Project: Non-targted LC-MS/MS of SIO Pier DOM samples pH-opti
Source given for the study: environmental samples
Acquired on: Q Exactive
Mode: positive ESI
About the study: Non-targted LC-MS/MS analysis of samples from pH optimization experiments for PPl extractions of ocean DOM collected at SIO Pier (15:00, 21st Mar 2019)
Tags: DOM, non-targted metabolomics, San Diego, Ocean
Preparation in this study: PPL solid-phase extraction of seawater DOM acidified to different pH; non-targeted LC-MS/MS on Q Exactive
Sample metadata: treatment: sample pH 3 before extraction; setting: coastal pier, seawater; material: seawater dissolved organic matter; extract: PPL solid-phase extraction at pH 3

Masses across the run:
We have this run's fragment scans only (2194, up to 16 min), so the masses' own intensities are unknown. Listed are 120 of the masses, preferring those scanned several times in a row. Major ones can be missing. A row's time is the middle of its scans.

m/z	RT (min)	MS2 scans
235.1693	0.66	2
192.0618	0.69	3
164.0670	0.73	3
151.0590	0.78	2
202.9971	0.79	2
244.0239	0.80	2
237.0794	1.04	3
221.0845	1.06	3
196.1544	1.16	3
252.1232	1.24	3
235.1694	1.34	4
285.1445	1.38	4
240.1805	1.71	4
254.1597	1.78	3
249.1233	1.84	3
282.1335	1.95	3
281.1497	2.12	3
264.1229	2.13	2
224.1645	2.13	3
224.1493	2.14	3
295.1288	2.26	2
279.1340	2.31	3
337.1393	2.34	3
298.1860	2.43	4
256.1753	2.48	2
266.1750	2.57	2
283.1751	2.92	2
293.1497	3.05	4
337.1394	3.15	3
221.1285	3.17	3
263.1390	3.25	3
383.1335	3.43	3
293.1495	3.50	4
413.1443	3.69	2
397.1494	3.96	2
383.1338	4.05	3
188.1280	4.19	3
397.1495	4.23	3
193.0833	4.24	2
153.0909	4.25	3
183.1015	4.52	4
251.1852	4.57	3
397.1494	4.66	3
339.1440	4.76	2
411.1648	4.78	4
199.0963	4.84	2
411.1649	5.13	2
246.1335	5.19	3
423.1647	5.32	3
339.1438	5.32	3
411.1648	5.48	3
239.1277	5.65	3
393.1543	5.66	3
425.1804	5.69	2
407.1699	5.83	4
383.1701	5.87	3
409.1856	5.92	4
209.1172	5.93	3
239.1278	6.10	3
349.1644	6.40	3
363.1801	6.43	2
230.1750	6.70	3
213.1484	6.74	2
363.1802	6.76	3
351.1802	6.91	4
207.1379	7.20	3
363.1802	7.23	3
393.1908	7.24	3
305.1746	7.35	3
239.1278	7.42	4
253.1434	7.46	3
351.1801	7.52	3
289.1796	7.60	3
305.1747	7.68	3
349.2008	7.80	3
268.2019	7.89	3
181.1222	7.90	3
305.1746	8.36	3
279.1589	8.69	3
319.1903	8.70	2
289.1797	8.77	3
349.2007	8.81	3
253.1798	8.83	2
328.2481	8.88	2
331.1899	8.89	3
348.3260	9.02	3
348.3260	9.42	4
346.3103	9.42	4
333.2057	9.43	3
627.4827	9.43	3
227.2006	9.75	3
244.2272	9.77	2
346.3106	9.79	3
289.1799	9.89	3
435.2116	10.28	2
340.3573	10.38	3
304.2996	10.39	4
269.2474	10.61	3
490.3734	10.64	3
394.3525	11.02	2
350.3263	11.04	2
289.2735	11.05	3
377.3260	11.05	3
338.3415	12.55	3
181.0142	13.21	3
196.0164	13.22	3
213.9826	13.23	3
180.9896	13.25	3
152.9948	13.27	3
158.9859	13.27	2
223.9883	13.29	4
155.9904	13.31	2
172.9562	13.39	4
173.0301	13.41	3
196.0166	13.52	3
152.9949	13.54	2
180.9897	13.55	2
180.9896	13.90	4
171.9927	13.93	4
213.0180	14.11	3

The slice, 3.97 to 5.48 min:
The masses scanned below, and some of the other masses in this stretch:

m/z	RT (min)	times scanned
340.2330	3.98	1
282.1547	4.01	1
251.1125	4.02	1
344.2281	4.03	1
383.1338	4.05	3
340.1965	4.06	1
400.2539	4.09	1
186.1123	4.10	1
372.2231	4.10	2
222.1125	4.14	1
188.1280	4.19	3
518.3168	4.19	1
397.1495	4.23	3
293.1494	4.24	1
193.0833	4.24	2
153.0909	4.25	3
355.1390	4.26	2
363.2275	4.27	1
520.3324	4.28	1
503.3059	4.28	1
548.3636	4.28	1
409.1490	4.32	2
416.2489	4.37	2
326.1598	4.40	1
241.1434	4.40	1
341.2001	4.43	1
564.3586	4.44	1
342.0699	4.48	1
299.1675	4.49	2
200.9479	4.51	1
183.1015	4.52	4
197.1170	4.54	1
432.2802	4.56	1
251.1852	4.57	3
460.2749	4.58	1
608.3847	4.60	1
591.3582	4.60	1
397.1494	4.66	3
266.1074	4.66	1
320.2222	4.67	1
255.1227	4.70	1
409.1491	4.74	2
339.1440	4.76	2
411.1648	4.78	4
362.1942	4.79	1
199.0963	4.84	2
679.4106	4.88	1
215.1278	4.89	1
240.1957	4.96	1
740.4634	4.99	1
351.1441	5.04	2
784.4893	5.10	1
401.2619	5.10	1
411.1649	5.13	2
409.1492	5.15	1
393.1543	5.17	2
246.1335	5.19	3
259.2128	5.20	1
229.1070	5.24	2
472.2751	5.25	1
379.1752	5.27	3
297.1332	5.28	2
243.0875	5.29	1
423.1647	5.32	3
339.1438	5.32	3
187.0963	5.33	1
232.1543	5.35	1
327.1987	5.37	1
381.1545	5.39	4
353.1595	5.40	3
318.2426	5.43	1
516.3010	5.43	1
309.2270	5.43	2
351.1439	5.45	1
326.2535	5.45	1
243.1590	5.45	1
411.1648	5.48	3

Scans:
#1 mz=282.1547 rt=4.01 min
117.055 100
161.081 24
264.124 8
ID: Best ion formula, uncertain: C11H24NO7+. (p = 0.59).
Peak assignments:
- 117.055 = C5H9O3+
- 161.081 = C7H13O4+

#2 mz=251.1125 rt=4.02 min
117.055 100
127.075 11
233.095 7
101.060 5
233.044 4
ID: Best ion formula, uncertain: C10H19O7+. (p = 0.52).
Peak assignments:
- 101.060 = C5H9O2+
- 117.055 = C5H9O3+
- 127.075 = C7H11O2+

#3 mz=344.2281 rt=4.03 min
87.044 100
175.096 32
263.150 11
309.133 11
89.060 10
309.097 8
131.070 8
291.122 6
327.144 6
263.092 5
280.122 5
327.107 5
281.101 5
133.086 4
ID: Tentatively heptaethylene glycol, OCCOCCOCCOCCOCCOCCOCCO or a related isomer (C14H30O8, [M+NH4]+). (p = 0.68).
Peak assignments:
- 87.044 = C4H7O2+
- 89.060 = C4H9O2+
- 131.070 = C6H11O3+
- 133.086 = C6H13O3+
- 175.096 = C8H15O4+
Structure candidates for C14H30O8 [M+NH4]+, most likely first:
- 0.34 heptaethylene glycol, OCCOCCOCCOCCOCCOCCOCCO
- 0.66 other

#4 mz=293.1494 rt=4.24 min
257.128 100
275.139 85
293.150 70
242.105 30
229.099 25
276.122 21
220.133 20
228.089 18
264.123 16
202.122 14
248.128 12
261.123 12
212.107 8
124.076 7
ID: C15H21N2O4+; most likely C15H20N2O4 as [M+H]+. No structure assigned. (p = 0.86).
Peak assignments:
- 124.076 = C7H10NO+
- 202.122 = C13H16NO+ (C2H5NO3 lost)
- 212.107 = C14H14NO+
- 220.133 = C13H18NO2+ (C2H3NO2 lost)
- 228.089 = C13H12N2O2+•
- 242.105 = C14H14N2O2+•
- 248.128 = C14H18NO3+ (CH3NO lost)
- 257.128 = C15H17N2O2+ (2 H2O lost)
- 261.123 = C14H17N2O3+ (CH4O lost)
- 264.123 = C14H18NO4+ (CH3N lost)
- 275.139 = C15H19N2O3+ (H2O lost)
- 276.122 = C15H18NO4+ (NH3 lost)
- 293.150 = precursor

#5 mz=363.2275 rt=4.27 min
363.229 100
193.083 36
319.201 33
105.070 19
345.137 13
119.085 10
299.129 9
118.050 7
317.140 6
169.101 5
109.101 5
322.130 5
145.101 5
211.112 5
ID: The ion is C20H31N2O4+. (p = 0.92).
Peak assignments:
- 105.070 = C8H9+
- 109.101 = C8H13+
- 118.050 = C4H8NO3+
- 119.085 = C9H11+
- 145.101 = C11H13+
- 169.101 = C13H13+
- 319.201 = C18H27N2O3+ (C2H4O lost)
- 363.229 = precursor

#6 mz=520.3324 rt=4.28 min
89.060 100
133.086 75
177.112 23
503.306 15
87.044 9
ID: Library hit: undecaethylene glycol; C22H46O12; [M+NH4]+; C(COCCOCCOCCOCCOCCOCCOCCO)OCCOCCOCCO. (Organooxygen compounds).
Peak assignments:
- 87.044 = C4H7O2+
- 89.060 = C4H9O2+
- 133.086 = C6H13O3+
- 177.112 = C8H17O4+
- 503.306 = C22H47O12+ (NH3 lost)

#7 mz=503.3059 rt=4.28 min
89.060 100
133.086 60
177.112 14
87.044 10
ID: Appears at about the same time as scan 6, and the two masses fit one molecule, C22H46O12, as [M+NH4]+ there and [M+H]+ here. Putatively undecaethylene glycol (C22H46O12, [M+H]+): C(COCCOCCOCCOCCOCCOCCO)OCCOCCOCCOCCO. (Organic oxygen compounds / Organooxygen compounds).
Peak assignments:
- 87.044 = C4H7O2+
- 89.060 = C4H9O2+
- 133.086 = C6H13O3+
- 177.112 = C8H17O4+

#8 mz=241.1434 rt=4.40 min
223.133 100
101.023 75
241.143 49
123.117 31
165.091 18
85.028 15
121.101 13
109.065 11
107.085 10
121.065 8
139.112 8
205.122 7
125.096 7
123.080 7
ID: C13H21O4+; most likely C13H20O4 as [M+H]+. No structure assigned. (p = 0.95).
Peak assignments:
- 85.028 = C4H5O2+
- 101.023 = C4H5O3+
- 107.085 = C8H11+
- 109.065 = C7H9O+
- 121.065 = C8H9O+
- 121.101 = C9H13+
- 123.080 = C8H11O+
- 123.117 = C9H15+
- 125.096 = C8H13O+
- 139.112 = C9H15O+
- 165.091 = C10H13O2+ (C3H8O2 lost)
- 205.122 = C13H17O2+ (2 H2O lost)
- 223.133 = C13H19O3+ (H2O lost)
- 241.143 = precursor

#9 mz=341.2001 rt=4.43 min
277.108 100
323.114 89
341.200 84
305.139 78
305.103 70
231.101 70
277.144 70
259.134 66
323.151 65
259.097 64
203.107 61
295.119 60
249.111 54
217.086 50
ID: No confident match or formula.

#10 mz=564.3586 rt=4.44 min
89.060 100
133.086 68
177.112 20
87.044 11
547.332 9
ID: Putatively dodecaethylene glycol (C24H50O13, [M+NH4]+): OCCOCCOCCOCCOCCOCCOCCOCCOCCOCCOCCOCCO. Compound class: Organooxygen compounds.
Peak assignments:
- 87.044 = C4H7O2+
- 89.060 = C4H9O2+
- 133.086 = C6H13O3+
- 177.112 = C8H17O4+
- 547.332 = C24H51O13+ (NH3 lost)

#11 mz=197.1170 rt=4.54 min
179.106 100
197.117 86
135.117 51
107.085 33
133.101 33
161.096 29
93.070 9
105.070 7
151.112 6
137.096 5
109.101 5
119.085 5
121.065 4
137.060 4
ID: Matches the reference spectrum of Loliolide. Formula C11H16O3, ion [M+H]+, structure C1(O)CC(C)(C)C2=CC(=O)OC2(C)C1. Class: Benzofurans.
Peak assignments:
- 93.070 = C7H9+
- 105.070 = C8H9+ (C3H8O3 lost)
- 107.085 = C8H11+ (C3H6O3 lost)
- 109.101 = C8H13+ (C3H4O3 lost)
- 119.085 = C9H11+ (C2H6O3 lost)
- 121.065 = C8H9O+ (C3H8O2 lost)
- 133.101 = C10H13+ (CH2O2 + H2O lost)
- 135.117 = C10H15+ (CH2O3 lost)
- 137.060 = C8H9O2+ (C3H8O lost)
- 137.096 = C9H13O+ (C2H4O2 lost)
- 151.112 = C10H15O+ (CH2O2 lost)
- 161.096 = C11H13O+ (2 H2O lost)
- 179.106 = C11H15O2+ (H2O lost)
- 197.117 = precursor

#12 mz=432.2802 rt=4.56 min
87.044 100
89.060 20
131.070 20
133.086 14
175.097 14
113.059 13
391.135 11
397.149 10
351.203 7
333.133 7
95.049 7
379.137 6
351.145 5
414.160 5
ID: Likely Nonaethylene glycol, OCCOCCOCCOCCOCCOCCOCCOCCOCCO (C18H38O10, [M+NH4]+). (p = 0.75). Likely class: Organooxygen compounds.
Peak assignments:
- 87.044 = C4H7O2+
- 89.060 = C4H9O2+
- 95.049 = C6H7O+
- 113.059 = C6H9O2+
- 131.070 = C6H11O3+
- 133.086 = C6H13O3+
- 175.097 = C8H15O4+
Structure candidates for C18H38O10 [M+NH4]+, most likely first:
- 0.75 Nonaethylene glycol, OCCOCCOCCOCCOCCOCCOCCOCCOCCO
- 0.25 other

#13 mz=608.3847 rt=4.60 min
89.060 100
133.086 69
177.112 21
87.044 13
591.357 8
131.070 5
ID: Level 3: C26H54O14 | [M+NH4]+ | HO-PEG13-OH or isomer | OCCOCCOCCOCCOCCOCCOCCOCCOCCOCCOCCOCCOCCO.
Peak assignments:
- 87.044 = C4H7O2+
- 89.060 = C4H9O2+
- 133.086 = C6H13O3+
- 177.112 = C8H17O4+

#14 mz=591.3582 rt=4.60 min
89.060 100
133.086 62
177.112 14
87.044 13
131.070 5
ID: Elutes with scan 13, and together they fit one molecule, C26H54O14, as [M+NH4]+ there and [M+H]+ here. C26H54O14, seen as [M+H]+. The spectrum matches HO-PEG13-OH, OCCOCCOCCOCCOCCOCCOCCOCCOCCOCCOCCOCCOCCO (MSI level 2).
Peak assignments:
- 87.044 = C4H7O2+
- 89.060 = C4H9O2+
- 131.070 = C6H11O3+
- 133.086 = C6H13O3+
- 177.112 = C8H17O4+

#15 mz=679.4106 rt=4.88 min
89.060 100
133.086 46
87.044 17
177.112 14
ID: Likely HO-PEG15-OH, OCCOCCOCCOCCOCCOCCOCCOCCOCCOCCOCCOCCOCCOCCOCCO (C30H62O16, [M+H]+). (p = 0.86). Likely class: Organooxygen compounds.
Peak assignments:
- 87.044 = C4H7O2+
- 89.060 = C4H9O2+
- 133.086 = C6H13O3+
- 177.112 = C8H17O4+
Structure candidates for C30H62O16 [M+H]+, most likely first:
- 0.86 HO-PEG15-OH, OCCOCCOCCOCCOCCOCCOCCOCCOCCOCCOCCOCCOCCOCCOCCO
- 0.14 other

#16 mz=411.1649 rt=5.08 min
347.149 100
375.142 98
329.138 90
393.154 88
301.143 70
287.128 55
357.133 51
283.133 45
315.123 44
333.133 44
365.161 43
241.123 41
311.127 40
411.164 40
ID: Tentatively Bruceine D, CC1=CC(=O)C(O)C2(C)C1CC1OC(=O)C(O)C3(O)C4(C)OCC13C2C(O)C4O or a related isomer (C20H26O9, [M+H]+). (p = 0.70).
Peak assignments:
- 241.123 = C16H17O2+
- 283.133 = C18H19O3+
- 287.128 = C17H19O4+
- 301.143 = C18H21O4+
- 311.127 = C19H19O4+
- 315.123 = C18H19O5+
- 329.138 = C19H21O5+
- 333.133 = C18H21O6+ (C2H6O3 lost)
- 347.149 = C19H23O6+ (CH2O2 + H2O lost)
- 357.133 = C20H21O6+ (3 H2O lost)
- 375.142 = C20H23O7+ (2 H2O lost)
- 393.154 = C20H25O8+ (H2O lost)
- 411.164 = precursor

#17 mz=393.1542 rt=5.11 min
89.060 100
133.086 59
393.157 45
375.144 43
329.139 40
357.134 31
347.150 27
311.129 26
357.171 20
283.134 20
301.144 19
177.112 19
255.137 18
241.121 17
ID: Elutes with scan 16, and the two masses fit one molecule, C20H26O9, as [M+H]+ there and [M+H-H2O]+ here. The ion is then C20H25O8+.
Peak assignments:
- 89.060 = C4H9O2+
- 133.086 = C6H13O3+
- 177.112 = C8H17O4+
- 241.121 = C16H17O2+
- 255.137 = C17H19O2+
- 283.134 = C18H19O3+
- 301.144 = C18H21O4+ (C2H4O4 lost)
- 357.134 = C20H21O6+ (2 H2O lost)
- 375.144 = C20H23O7+ (H2O lost)
- 393.157 = precursor

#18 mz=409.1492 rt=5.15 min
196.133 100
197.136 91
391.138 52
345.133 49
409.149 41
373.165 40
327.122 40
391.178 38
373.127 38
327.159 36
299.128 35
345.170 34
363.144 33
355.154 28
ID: The ion is C20H25O9+. A better scan would help confirm this. (p = 0.97).
Peak assignments:
- 299.128 = C18H19O4+
- 327.122 = C19H19O5+
- 345.133 = C19H21O6+ (CH2O2 + H2O lost)
- 363.144 = C19H23O7+ (CH2O2 lost)
- 373.127 = C20H21O7+ (2 H2O lost)
- 391.138 = C20H23O8+ (H2O lost)
- 409.149 = precursor

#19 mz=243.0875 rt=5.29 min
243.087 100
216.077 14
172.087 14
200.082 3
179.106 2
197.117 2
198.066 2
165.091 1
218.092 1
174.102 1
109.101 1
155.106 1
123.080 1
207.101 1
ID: [M+H]+ of C12H10N4O2; probably lumichrome, Cc1cc2nc3[nH]c(=O)[nH]c(=O)c3nc2cc1C or a near isomer. (p = 0.89). Likely class: Pteridines and derivatives.
Peak assignments:
- 172.087 = C10H10N3+ (C2HNO2 lost)
- 198.066 = C11H8N3O+ (CH3NO lost)
- 200.082 = C11H10N3O+ (HNCO lost)
- 216.077 = C11H10N3O2+ (HCN lost)
- 243.087 = precursor

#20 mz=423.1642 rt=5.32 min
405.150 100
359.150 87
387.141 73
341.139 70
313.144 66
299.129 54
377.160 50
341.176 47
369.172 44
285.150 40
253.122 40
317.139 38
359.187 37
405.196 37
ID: C21H27O9+; most likely C21H26O9 as [M+H]+. No structure assigned.

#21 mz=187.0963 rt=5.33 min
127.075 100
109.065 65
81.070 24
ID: The ion is C9H15O4+. (p = 1.00).
Peak assignments:
- 81.070 = C6H9+
- 109.065 = C7H9O+ (C2H6O3 lost)
- 127.075 = C7H11O2+ (C2H4O2 lost)

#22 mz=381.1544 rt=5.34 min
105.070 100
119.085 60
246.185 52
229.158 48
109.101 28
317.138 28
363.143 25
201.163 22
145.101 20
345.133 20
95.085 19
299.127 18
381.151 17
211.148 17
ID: C19H25O8+; most likely C19H24O8 as [M+H]+. No structure assigned. (p = 0.92).
Peak assignments:
- 95.085 = C7H11+
- 105.070 = C8H9+
- 109.101 = C8H13+
- 119.085 = C9H11+
- 145.101 = C11H13+
- 201.163 = C15H21+
- 211.148 = C16H19+
- 229.158 = C16H21O+
- 299.127 = C18H19O4+
- 317.138 = C18H21O5+ (CH2O2 + H2O lost)
- 345.133 = C19H21O6+ (2 H2O lost)
- 363.143 = C19H23O7+ (H2O lost)
- 381.151 = precursor

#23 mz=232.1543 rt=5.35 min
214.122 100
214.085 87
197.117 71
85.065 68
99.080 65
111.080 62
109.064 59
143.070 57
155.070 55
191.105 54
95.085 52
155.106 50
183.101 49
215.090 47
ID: Best ion formula, uncertain: C11H22NO4+. (p = 0.83).
Peak assignments:
- 85.065 = C5H9O+
- 95.085 = C7H11+
- 99.080 = C6H11O+
- 109.064 = C7H9O+
- 111.080 = C7H11O+
- 143.070 = C7H11O3+ (C4H11NO lost)
- 155.070 = C8H11O3+
- 155.106 = C9H15O2+ (C2H7NO2 lost)
- 183.101 = C10H15O3+
- 197.117 = C11H17O3+ (H2O + NH3 lost)

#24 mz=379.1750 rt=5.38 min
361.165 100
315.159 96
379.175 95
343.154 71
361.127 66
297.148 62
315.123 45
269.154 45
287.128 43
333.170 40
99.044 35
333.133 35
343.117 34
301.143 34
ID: C20H27O7+; most likely C20H26O7 as [M+H]+. No structure assigned. (p = 0.93).
Peak assignments:
- 99.044 = C5H7O2+
- 269.154 = C18H21O2+
- 287.128 = C17H19O4+ (C3H8O3 lost)
- 297.148 = C19H21O3+
- 301.143 = C18H21O4+ (C2H6O3 lost)
- 315.123 = C18H19O5+
- 315.159 = C19H23O4+ (CH2O2 + H2O lost)
- 333.133 = C18H21O6+ (C2H6O lost)
- 333.170 = C19H25O5+ (CH2O2 lost)
- 343.154 = C20H23O5+ (2 H2O lost)
- 361.165 = C20H25O6+ (H2O lost)
- 379.175 = precursor

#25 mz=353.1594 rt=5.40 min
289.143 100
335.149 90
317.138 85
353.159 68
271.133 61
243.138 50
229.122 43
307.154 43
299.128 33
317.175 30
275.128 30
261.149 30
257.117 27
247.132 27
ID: C18H25O7+; most likely C18H24O7 as [M+H]+. No structure assigned. (p = 0.92).
Peak assignments:
- 229.122 = C15H17O2+
- 243.138 = C16H19O2+
- 247.132 = C15H19O3+
- 257.117 = C16H17O3+
- 261.149 = C16H21O3+ (C2H4O4 lost)
- 271.133 = C17H19O3+
- 275.128 = C16H19O4+ (C2H6O3 lost)
- 289.143 = C17H21O4+ (CH2O2 + H2O lost)
- 299.128 = C18H19O4+ (3 H2O lost)
- 307.154 = C17H23O5+ (CH2O2 lost)
- 317.138 = C18H21O5+ (2 H2O lost)
- 335.149 = C18H23O6+ (H2O lost)
- 353.159 = precursor

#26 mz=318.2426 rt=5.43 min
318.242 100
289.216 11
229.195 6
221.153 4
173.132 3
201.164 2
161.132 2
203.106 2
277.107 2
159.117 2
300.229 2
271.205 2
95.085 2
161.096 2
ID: The ion is C20H32NO2+. (p = 0.99).
Peak assignments:
- 95.085 = C7H11+
- 159.117 = C12H15+
- 161.096 = C11H13O+
- 161.132 = C12H17+
- 173.132 = C13H17+
- 201.164 = C15H21+
- 203.106 = C13H15O2+
- 221.153 = C14H21O2+ (C6H11N lost)
- 229.195 = C17H25+ (C3H7NO2 lost)
- 271.205 = C19H27O+ (CH5NO lost)
- 289.216 = C19H29O2+ (CH3N lost)
- 318.242 = precursor

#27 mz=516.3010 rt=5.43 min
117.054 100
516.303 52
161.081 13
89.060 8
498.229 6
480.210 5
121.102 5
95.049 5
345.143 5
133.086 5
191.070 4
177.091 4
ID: C22H46NO12+; most likely C22H42O12 as [M+NH4]+. No structure assigned. (p = 0.93).
Peak assignments:
- 89.060 = C4H9O2+
- 95.049 = C6H7O+
- 117.054 = C5H9O3+
- 121.102 = C9H13+
- 133.086 = C6H13O3+
- 161.081 = C7H13O4+
- 177.091 = C11H13O2+
- 191.070 = C11H11O3+
- 516.303 = precursor

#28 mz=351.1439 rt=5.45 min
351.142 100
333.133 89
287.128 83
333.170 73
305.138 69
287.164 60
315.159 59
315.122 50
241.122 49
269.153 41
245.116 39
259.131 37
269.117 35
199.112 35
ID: The ion is C18H23O7+. (p = 1.00).
Peak assignments:
- 199.112 = C14H15O+
- 241.122 = C16H17O2+
- 245.116 = C15H17O3+
- 269.117 = C17H17O3+
- 287.128 = C17H19O4+ (CH2O2 + H2O lost)
- 305.138 = C17H21O5+ (CH2O2 lost)
- 315.122 = C18H19O5+ (2 H2O lost)
- 333.133 = C18H21O6+ (H2O lost)
- 351.142 = precursor

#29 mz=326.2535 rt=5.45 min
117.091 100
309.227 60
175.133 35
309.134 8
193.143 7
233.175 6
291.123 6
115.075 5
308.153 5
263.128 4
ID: C15H36NO6+; most likely C15H32O6 as [M+NH4]+. No structure assigned. (p = 0.98). Likely class: Organooxygen compounds.
Peak assignments:
- 115.075 = C6H11O2+
- 117.091 = C6H13O2+
- 175.133 = C9H19O3+
- 193.143 = C9H21O4+
- 233.175 = C12H25O4+
- 309.227 = C15H33O6+ (NH3 lost)

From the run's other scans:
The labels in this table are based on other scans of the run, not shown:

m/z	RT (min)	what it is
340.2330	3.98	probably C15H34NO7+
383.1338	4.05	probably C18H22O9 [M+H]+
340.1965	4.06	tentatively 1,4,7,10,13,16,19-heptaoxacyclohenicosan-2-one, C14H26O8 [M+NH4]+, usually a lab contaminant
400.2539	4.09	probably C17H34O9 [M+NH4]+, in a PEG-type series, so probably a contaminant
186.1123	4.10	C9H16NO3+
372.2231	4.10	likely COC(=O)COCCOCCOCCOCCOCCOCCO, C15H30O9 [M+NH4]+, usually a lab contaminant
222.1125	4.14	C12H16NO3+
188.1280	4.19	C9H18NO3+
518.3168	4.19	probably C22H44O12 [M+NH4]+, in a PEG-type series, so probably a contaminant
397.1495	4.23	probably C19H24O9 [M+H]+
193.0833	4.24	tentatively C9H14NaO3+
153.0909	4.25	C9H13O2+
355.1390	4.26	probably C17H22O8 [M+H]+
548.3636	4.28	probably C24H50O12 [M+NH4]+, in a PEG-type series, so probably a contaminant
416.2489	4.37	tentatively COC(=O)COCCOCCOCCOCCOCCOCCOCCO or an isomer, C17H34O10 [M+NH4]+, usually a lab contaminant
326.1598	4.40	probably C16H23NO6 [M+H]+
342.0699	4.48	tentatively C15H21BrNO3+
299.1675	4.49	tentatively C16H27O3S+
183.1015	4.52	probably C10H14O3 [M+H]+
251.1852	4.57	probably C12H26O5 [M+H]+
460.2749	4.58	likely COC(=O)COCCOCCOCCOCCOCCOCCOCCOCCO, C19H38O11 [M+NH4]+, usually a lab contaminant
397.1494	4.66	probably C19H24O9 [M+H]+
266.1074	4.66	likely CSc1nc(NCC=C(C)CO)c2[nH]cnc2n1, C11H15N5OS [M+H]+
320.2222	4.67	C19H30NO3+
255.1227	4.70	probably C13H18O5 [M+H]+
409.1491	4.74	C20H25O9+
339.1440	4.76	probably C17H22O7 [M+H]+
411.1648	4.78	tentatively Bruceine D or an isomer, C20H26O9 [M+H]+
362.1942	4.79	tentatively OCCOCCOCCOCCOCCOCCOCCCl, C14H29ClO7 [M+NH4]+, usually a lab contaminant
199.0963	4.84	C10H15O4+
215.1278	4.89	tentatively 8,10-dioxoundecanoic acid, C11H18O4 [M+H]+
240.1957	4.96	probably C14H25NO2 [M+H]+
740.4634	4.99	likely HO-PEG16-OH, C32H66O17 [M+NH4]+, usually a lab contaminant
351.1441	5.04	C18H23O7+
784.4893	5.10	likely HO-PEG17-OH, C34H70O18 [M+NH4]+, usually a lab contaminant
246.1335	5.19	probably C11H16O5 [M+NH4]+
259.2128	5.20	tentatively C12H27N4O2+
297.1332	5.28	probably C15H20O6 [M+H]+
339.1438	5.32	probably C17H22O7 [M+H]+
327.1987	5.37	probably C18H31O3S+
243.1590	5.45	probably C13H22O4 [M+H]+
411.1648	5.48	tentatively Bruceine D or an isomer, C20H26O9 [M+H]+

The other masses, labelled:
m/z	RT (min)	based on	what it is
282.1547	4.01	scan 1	tentatively C11H24NO7+
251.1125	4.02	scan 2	tentatively C10H19O7+
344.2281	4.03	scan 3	tentatively heptaethylene glycol or an isomer, C14H30O8 [M+NH4]+, usually a lab contaminant
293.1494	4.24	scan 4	probably C15H20N2O4 [M+H]+
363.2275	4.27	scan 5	C20H31N2O4+
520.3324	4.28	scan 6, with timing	probably [M+NH4]+ of the molecule that gives 503.3059 (putatively undecaethylene glycol), usually a lab contaminant
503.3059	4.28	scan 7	putatively undecaethylene glycol, C22H46O12 [M+H]+, usually a lab contaminant
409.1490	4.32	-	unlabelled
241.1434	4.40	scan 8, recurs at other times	probably C13H20O4 [M+H]+ (perhaps background, or a peak's tail)
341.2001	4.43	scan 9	unlabelled
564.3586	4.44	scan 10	putatively dodecaethylene glycol, C24H50O13 [M+NH4]+, usually a lab contaminant
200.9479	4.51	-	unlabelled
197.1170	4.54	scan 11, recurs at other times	putatively Loliolide, C11H16O3 [M+H]+ (perhaps background, or a peak's tail)
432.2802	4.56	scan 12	likely Nonaethylene glycol, C18H38O10 [M+NH4]+, usually a lab contaminant
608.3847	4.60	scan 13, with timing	probably [M+NH4]+ of the molecule that gives 591.3582 (putatively HO-PEG13-OH), usually a lab contaminant
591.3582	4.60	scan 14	putatively HO-PEG13-OH, C26H54O14 [M+H]+, usually a lab contaminant
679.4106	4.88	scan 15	likely HO-PEG15-OH, C30H62O16 [M+H]+, usually a lab contaminant
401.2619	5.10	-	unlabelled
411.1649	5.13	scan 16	tentatively Bruceine D or an isomer, C20H26O9 [M+H]+
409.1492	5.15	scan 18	probably C20H25O9+
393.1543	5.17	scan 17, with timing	probably [M+H-H2O]+ of the molecule that gives 411.1649 (tentatively Bruceine D or an isomer)
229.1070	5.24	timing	probably [M+H]+ of the molecule that gives 246.1335 (C11H16O5)
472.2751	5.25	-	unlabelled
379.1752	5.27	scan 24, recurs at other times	probably C20H26O7 [M+H]+ (perhaps background, or a peak's tail)
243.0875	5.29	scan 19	likely lumichrome or an isomer, C12H10N4O2 [M+H]+
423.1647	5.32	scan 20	probably C21H26O9 [M+H]+
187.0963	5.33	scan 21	C9H15O4+
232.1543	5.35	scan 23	tentatively C11H22NO4+
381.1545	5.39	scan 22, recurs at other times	probably C19H24O8 [M+H]+ (perhaps background, or a peak's tail)
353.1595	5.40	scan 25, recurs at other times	probably C18H24O7 [M+H]+ (perhaps background, or a peak's tail)
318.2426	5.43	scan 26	C20H32NO2+
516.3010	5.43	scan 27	probably C22H42O12 [M+NH4]+
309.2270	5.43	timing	probably [M+H]+ of the molecule that gives 326.2535 (C15H32O6)
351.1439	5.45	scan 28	C18H23O7+
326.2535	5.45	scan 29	probably C15H32O6 [M+NH4]+

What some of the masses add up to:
- At 4.28 min, 2 masses probably come from one molecule, putatively undecaethylene glycol (C22H46O12), usually a lab contaminant: 503.3059 [M+H]+ and 520.3324 [M+NH4]+.
- At 4.60 min, 2 masses probably come from one molecule, putatively HO-PEG13-OH (C26H54O14), usually a lab contaminant: 591.3582 [M+H]+ and 608.3847 [M+NH4]+.
- At 5.13 min, 2 masses probably come from one molecule, tentatively Bruceine D or an isomer (C20H26O9): 411.1649 [M+H]+ and 393.1543 [M+H-H2O]+.
- At 5.19 min, 2 masses probably come from one molecule, C11H16O5: 246.1335 [M+NH4]+ and 229.1070 [M+H]+.
- At 5.45 min, 2 masses probably come from one molecule, C15H32O6: 326.2535 [M+NH4]+ and 309.2270 [M+H]+.